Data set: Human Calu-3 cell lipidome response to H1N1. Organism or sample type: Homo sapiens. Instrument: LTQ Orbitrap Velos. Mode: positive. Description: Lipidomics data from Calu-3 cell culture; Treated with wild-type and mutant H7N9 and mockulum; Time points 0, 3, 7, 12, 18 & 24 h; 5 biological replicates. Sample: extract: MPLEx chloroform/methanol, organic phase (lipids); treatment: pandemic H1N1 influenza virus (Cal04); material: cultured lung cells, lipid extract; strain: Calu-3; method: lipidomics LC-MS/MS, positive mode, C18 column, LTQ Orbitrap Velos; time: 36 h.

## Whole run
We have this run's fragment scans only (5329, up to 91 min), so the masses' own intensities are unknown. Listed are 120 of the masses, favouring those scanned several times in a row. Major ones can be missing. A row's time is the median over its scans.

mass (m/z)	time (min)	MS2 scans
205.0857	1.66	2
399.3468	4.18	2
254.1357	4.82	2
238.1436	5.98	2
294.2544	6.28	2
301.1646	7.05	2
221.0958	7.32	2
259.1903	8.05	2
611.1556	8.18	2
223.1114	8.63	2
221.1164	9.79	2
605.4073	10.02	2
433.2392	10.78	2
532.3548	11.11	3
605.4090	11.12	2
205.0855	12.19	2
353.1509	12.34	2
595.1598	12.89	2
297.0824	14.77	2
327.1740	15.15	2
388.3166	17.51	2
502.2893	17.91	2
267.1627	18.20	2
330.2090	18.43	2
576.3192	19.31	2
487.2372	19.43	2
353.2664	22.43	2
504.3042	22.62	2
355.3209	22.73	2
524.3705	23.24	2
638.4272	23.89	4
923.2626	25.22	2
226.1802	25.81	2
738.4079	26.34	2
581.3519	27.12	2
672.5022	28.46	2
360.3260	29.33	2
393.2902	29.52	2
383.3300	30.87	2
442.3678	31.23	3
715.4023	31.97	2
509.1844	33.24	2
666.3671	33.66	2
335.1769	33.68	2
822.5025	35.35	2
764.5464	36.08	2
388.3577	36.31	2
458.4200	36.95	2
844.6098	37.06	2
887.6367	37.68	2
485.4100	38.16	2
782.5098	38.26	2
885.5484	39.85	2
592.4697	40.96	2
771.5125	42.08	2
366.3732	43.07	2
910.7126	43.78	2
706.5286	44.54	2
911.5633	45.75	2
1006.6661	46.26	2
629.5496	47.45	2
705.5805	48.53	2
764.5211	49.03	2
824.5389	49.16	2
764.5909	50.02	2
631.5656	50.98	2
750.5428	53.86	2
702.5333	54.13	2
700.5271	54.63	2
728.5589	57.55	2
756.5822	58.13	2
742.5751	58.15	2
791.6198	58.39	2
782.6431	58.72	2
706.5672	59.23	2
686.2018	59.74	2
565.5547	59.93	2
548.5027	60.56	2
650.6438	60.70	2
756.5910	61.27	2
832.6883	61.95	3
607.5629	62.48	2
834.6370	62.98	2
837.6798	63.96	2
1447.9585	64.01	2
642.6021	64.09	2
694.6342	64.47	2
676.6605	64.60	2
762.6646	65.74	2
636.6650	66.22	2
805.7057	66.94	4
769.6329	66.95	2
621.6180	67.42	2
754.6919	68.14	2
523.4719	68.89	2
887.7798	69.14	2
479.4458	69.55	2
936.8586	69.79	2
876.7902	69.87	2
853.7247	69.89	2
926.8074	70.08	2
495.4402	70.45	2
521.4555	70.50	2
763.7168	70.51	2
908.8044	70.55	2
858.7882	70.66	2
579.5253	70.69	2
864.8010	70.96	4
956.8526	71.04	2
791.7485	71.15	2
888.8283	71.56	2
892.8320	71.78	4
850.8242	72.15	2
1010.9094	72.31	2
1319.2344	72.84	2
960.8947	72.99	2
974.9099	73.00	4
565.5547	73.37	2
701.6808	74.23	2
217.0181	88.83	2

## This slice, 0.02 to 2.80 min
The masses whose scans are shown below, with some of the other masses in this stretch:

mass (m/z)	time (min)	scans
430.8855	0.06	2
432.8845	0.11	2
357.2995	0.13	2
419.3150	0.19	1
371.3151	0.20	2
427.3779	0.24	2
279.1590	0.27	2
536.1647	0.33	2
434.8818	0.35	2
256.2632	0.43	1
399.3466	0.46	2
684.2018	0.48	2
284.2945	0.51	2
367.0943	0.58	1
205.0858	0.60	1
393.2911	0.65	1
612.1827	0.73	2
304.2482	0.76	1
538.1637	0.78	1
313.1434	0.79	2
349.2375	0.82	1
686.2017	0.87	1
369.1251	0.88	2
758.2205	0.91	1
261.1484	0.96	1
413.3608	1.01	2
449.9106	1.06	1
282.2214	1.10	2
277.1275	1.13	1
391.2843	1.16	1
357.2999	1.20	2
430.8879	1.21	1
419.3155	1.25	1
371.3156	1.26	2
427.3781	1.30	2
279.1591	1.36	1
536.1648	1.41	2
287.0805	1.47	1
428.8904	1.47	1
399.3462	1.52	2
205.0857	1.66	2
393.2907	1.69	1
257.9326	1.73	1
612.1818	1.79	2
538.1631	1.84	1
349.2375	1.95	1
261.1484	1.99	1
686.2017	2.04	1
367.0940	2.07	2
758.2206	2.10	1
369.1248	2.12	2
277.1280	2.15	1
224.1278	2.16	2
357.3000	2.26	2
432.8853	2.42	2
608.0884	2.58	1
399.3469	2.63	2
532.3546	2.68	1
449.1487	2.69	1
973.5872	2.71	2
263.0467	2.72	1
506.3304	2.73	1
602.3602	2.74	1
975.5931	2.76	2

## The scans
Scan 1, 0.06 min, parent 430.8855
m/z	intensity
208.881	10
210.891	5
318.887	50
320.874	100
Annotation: Likely inorganic or metal-containing ion. This scan alone may not settle the call.

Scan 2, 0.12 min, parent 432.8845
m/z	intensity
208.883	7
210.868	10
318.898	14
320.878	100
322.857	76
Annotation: Likely inorganic or metal-containing ion. This scan alone may not settle the call.

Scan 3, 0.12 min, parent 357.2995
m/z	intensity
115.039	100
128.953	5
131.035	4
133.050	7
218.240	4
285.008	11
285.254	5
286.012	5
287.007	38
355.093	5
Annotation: Ion C21H41O4+, likely [M+H]+ of C21H40O4; structure open.
Peak formulas, by exact mass:
- m/z 133.050 C5H9O4+
- m/z 115.039 C5H7O3+

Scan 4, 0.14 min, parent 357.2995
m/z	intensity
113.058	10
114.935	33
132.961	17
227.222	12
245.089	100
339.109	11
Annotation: The ion is C21H41O4+. This scan alone may not settle the call. Much of the strong signal is not assigned to this ion.

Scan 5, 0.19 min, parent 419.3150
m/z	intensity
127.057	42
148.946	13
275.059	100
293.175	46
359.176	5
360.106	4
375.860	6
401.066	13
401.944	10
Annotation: Best ion formula, uncertain: C26H43O4+. This scan alone may not settle the call. Much of the strong signal is not assigned to this ion.

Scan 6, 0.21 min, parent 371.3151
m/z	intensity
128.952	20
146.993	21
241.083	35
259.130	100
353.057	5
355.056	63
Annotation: The ion is C22H43O4+. This scan alone may not settle the call. Much of the strong signal is not assigned to this ion.

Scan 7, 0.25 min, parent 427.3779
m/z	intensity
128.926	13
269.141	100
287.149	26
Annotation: The ion is C26H51O4+. This scan alone may not settle the call. Much of the strong signal is not assigned to this ion.

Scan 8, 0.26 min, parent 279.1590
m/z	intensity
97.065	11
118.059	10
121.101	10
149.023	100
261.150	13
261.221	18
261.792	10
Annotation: Ion C16H23O4+, likely [M+H]+ of C16H22O4; structure open. Likely class: Benzene and substituted derivatives.
Peak formulas, by exact mass:
- m/z 149.023 C8H5O3+ loss of C8H18O
- m/z 121.101 C9H13+ loss of C7H10O4
- m/z 97.065 C6H9O+ loss of C10H14O3

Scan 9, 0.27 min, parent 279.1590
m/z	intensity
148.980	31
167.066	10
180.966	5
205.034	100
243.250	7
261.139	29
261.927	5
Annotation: The ion is C16H23O4+. This scan alone may not settle the call. Much of the strong signal is not assigned to this ion.

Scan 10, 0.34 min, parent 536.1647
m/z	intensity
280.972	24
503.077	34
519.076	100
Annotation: Likely siloxane background ion. This scan alone may not settle the call.

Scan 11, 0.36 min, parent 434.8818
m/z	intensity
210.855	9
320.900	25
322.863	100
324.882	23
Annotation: Likely inorganic or metal-containing ion.

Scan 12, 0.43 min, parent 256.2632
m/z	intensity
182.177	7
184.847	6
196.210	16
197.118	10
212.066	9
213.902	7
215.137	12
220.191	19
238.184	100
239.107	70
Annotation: Best ion formula, uncertain: C16H34NO+. Much of the strong signal is not assigned to this ion.

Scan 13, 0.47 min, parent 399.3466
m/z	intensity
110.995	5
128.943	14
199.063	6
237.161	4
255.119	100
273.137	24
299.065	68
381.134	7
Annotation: The ion is C24H47O4+. This scan alone may not settle the call. Much of the strong signal is not assigned to this ion.

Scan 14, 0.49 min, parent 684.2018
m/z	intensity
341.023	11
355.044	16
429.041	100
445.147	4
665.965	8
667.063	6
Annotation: Likely siloxane background ion. This scan alone may not settle the call.

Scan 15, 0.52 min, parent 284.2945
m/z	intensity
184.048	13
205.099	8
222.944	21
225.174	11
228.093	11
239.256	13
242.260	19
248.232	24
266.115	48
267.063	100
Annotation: Best ion formula, uncertain: C18H38NO+. Much of the strong signal is not assigned to this ion.

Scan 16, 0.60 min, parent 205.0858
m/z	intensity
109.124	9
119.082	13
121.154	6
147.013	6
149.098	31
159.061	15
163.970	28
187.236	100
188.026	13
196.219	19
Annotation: Best ion formula, uncertain: C12H13O3+. This scan alone may not settle the call. Much of the strong signal is not assigned to this ion.

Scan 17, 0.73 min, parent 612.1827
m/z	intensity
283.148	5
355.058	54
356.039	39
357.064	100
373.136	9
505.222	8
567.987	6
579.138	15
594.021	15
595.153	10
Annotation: Formula candidates: C29H30N3O12+ 0.30.

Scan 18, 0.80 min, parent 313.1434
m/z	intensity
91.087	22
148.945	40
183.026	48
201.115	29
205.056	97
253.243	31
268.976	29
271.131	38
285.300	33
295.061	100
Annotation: Best ion formula, uncertain: C19H21O4+. This scan alone may not settle the call. Much of the strong signal is not assigned to this ion.

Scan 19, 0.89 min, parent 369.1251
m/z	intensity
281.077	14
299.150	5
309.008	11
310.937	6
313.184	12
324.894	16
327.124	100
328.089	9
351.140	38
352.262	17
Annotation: Best ion formula, uncertain: C21H22O4P+. This scan alone may not settle the call. Much of the strong signal is not assigned to this ion.

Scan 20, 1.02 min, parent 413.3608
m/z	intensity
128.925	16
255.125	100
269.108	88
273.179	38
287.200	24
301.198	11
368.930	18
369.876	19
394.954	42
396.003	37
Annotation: Best ion formula, uncertain: C25H49O4+. This scan alone may not settle the call. Much of the strong signal is not assigned to this ion.

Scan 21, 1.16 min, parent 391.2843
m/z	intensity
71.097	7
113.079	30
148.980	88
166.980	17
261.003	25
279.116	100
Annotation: Best ion formula, uncertain: C24H39O4+. This scan alone may not settle the call. Much of the strong signal is not assigned to this ion.

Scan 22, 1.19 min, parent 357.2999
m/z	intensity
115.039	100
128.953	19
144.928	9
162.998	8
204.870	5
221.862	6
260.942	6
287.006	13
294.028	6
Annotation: Ion C21H41O4+, likely [M+H]+ of C21H40O4; structure open.
Peak formulas, by exact mass:
- m/z 115.039 C5H7O3+

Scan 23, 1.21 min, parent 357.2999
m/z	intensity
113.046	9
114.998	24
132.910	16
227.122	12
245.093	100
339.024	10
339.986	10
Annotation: The ion is C21H41O4+. This scan alone may not settle the call. Much of the strong signal is not assigned to this ion.

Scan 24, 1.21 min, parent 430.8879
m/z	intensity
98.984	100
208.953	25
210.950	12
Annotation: Likely inorganic or metal-containing ion.

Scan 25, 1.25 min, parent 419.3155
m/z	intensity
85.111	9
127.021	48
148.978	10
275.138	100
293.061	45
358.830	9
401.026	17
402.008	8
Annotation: Best ion formula, uncertain: C26H43O4+. This scan alone may not settle the call. Much of the strong signal is not assigned to this ion.

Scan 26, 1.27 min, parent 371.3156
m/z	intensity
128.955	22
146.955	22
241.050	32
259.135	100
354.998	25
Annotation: The ion is C22H43O4+. This scan alone may not settle the call. Much of the strong signal is not assigned to this ion.

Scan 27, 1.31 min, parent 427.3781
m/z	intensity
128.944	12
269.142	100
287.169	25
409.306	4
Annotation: The ion is C26H51O4+. This scan alone may not settle the call. Much of the strong signal is not assigned to this ion.

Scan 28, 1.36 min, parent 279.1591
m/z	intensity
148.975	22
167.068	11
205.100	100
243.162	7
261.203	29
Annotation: The ion is C16H23O4+. This scan alone may not settle the call.

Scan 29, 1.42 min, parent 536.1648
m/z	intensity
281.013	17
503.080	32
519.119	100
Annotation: Likely siloxane background ion. This scan alone may not settle the call.

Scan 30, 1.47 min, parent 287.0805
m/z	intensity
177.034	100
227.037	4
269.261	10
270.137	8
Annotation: Formula candidates: C10H15N4O4S+ 0.21; C18H11N2O2+ 0.11.

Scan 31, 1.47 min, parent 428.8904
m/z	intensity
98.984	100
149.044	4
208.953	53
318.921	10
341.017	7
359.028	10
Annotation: Likely Tris(1,3-dichloro-2-propyl) phosphate, O=P(OC(CCl)CCl)(OC(CCl)CCl)OC(CCl)CCl or a close isomer (C9H15Cl6O4P, [M+H]+). Likely class: Organic phosphoric acids and derivatives.
Peak formulas, by exact mass:
- m/z 208.953 C3H8Cl2O4P+
Chance of each structure for C9H15Cl6O4P [M+H]+:
- Tris(1,3-dichloro-2-propyl) phosphate, O=P(OC(CCl)CCl)(OC(CCl)CCl)OC(CCl)CCl, p=0.40
- other, p=0.60

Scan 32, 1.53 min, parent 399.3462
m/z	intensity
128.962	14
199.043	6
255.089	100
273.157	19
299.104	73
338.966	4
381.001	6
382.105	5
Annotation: Best ion formula, uncertain: C24H47O4+. This scan alone may not settle the call. Much of the strong signal is not assigned to this ion.

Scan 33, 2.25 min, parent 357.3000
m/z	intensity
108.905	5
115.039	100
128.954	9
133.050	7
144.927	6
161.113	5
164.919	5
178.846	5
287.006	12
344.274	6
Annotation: Ion C21H41O4+, likely [M+H]+ of C21H40O4; structure open.
Peak formulas, by exact mass:
- m/z 133.050 C5H9O4+
- m/z 115.039 C5H7O3+

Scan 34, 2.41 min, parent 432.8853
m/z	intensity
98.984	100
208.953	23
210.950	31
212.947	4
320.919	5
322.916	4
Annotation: Likely inorganic or metal-containing ion.

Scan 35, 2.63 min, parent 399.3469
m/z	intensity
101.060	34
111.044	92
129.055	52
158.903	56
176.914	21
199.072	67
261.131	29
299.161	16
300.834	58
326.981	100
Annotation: Ion C24H47O4+, likely [M+H]+ of C24H46O4; structure open. Much of the strong signal is not assigned to this ion.

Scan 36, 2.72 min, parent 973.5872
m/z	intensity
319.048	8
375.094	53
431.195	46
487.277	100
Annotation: Best ion formula, uncertain: C58H87O8P2+. This scan alone may not settle the call.
Peak formulas, by exact mass:
- m/z 431.195 C17H37O8P2+
- m/z 319.048 C12H17O6P2+

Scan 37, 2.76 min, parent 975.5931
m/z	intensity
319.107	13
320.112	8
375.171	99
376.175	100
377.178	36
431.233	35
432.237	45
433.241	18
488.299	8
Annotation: Best ion formula, uncertain: C58H87O8P2+. What was isolated is the M+2 isotope of that ion.

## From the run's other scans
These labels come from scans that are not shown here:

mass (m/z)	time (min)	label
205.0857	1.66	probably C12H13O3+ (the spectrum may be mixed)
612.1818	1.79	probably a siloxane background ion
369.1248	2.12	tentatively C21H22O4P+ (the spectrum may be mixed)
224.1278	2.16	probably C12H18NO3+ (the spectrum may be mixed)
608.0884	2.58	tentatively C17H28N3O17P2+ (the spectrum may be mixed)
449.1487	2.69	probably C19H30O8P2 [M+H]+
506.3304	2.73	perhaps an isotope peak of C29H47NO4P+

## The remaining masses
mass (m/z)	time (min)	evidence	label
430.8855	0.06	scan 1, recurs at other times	probably an inorganic or metal-containing ion (perhaps background, or a peak's tail)
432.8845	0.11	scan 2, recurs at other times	probably an inorganic or metal-containing ion (perhaps background, or a peak's tail)
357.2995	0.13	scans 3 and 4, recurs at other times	probably C21H40O4 [M+H]+ (perhaps background, or a peak's tail)
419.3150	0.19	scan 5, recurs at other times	tentatively C26H43O4+ (the spectrum may be mixed) (perhaps background, or a peak's tail)
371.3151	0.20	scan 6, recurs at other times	probably C22H43O4+ (the spectrum may be mixed) (perhaps background, or a peak's tail)
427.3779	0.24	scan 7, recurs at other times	probably C26H51O4+ (the spectrum may be mixed) (perhaps background, or a peak's tail)
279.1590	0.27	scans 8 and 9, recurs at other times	probably C16H22O4 [M+H]+ (perhaps background, or a peak's tail)
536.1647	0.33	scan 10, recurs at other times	probably a siloxane background ion (perhaps background, or a peak's tail)
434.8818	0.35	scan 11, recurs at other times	probably an inorganic or metal-containing ion (perhaps background, or a peak's tail)
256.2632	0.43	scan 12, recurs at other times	tentatively C16H34NO+ (the spectrum may be mixed) (perhaps background, or a peak's tail)
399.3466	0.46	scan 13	probably C24H47O4+ (the spectrum may be mixed)
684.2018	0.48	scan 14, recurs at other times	probably a siloxane background ion (perhaps background, or a peak's tail)
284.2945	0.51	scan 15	tentatively C18H38NO+ (the spectrum may be mixed)
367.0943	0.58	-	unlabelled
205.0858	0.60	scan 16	tentatively C12H13O3+ (the spectrum may be mixed)
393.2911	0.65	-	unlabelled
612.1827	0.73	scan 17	unlabelled
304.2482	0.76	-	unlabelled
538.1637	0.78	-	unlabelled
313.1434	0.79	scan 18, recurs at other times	tentatively C19H21O4+ (the spectrum may be mixed) (perhaps background, or a peak's tail)
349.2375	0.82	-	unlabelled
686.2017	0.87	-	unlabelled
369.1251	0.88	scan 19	tentatively C21H22O4P+ (the spectrum may be mixed)
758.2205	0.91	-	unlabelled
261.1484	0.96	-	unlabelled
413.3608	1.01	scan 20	tentatively C25H49O4+ (the spectrum may be mixed)
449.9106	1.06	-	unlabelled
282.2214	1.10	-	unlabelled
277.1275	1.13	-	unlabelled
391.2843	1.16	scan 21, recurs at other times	tentatively C24H39O4+ (the spectrum may be mixed) (perhaps background, or a peak's tail)
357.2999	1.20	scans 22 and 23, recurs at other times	probably C21H40O4 [M+H]+ (perhaps background, or a peak's tail)
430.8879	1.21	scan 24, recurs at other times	probably an inorganic or metal-containing ion (perhaps background, or a peak's tail)
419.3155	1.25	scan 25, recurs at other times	tentatively C26H43O4+ (the spectrum may be mixed) (perhaps background, or a peak's tail)
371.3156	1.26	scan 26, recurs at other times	probably C22H43O4+ (the spectrum may be mixed) (perhaps background, or a peak's tail)
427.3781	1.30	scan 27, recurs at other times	probably C26H51O4+ (the spectrum may be mixed) (perhaps background, or a peak's tail)
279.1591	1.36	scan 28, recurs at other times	probably C16H23O4+ (perhaps background, or a peak's tail)
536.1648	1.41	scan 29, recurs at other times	probably a siloxane background ion (perhaps background, or a peak's tail)
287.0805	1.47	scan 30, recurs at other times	unlabelled (perhaps background, or a peak's tail)
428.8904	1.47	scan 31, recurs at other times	likely Tris(1,3-dichloro-2-propyl) phosphate or an isomer, C9H15Cl6O4P [M+H]+, usually a lab contaminant (perhaps background, or a peak's tail)
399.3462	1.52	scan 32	tentatively C24H47O4+ (the spectrum may be mixed)
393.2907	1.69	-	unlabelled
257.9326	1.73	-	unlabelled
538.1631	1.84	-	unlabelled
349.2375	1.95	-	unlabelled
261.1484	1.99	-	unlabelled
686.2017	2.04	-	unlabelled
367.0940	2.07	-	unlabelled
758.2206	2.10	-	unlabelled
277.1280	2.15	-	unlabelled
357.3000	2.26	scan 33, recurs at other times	probably C21H40O4 [M+H]+ (perhaps background, or a peak's tail)
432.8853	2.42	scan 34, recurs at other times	probably an inorganic or metal-containing ion (perhaps background, or a peak's tail)
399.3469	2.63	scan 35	probably C24H46O4 [M+H]+ (the spectrum may be mixed)
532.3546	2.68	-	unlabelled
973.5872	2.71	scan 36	tentatively C58H87O8P2+
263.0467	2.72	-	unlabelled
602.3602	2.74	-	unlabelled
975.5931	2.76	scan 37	perhaps an isotope peak of C58H87O8P2+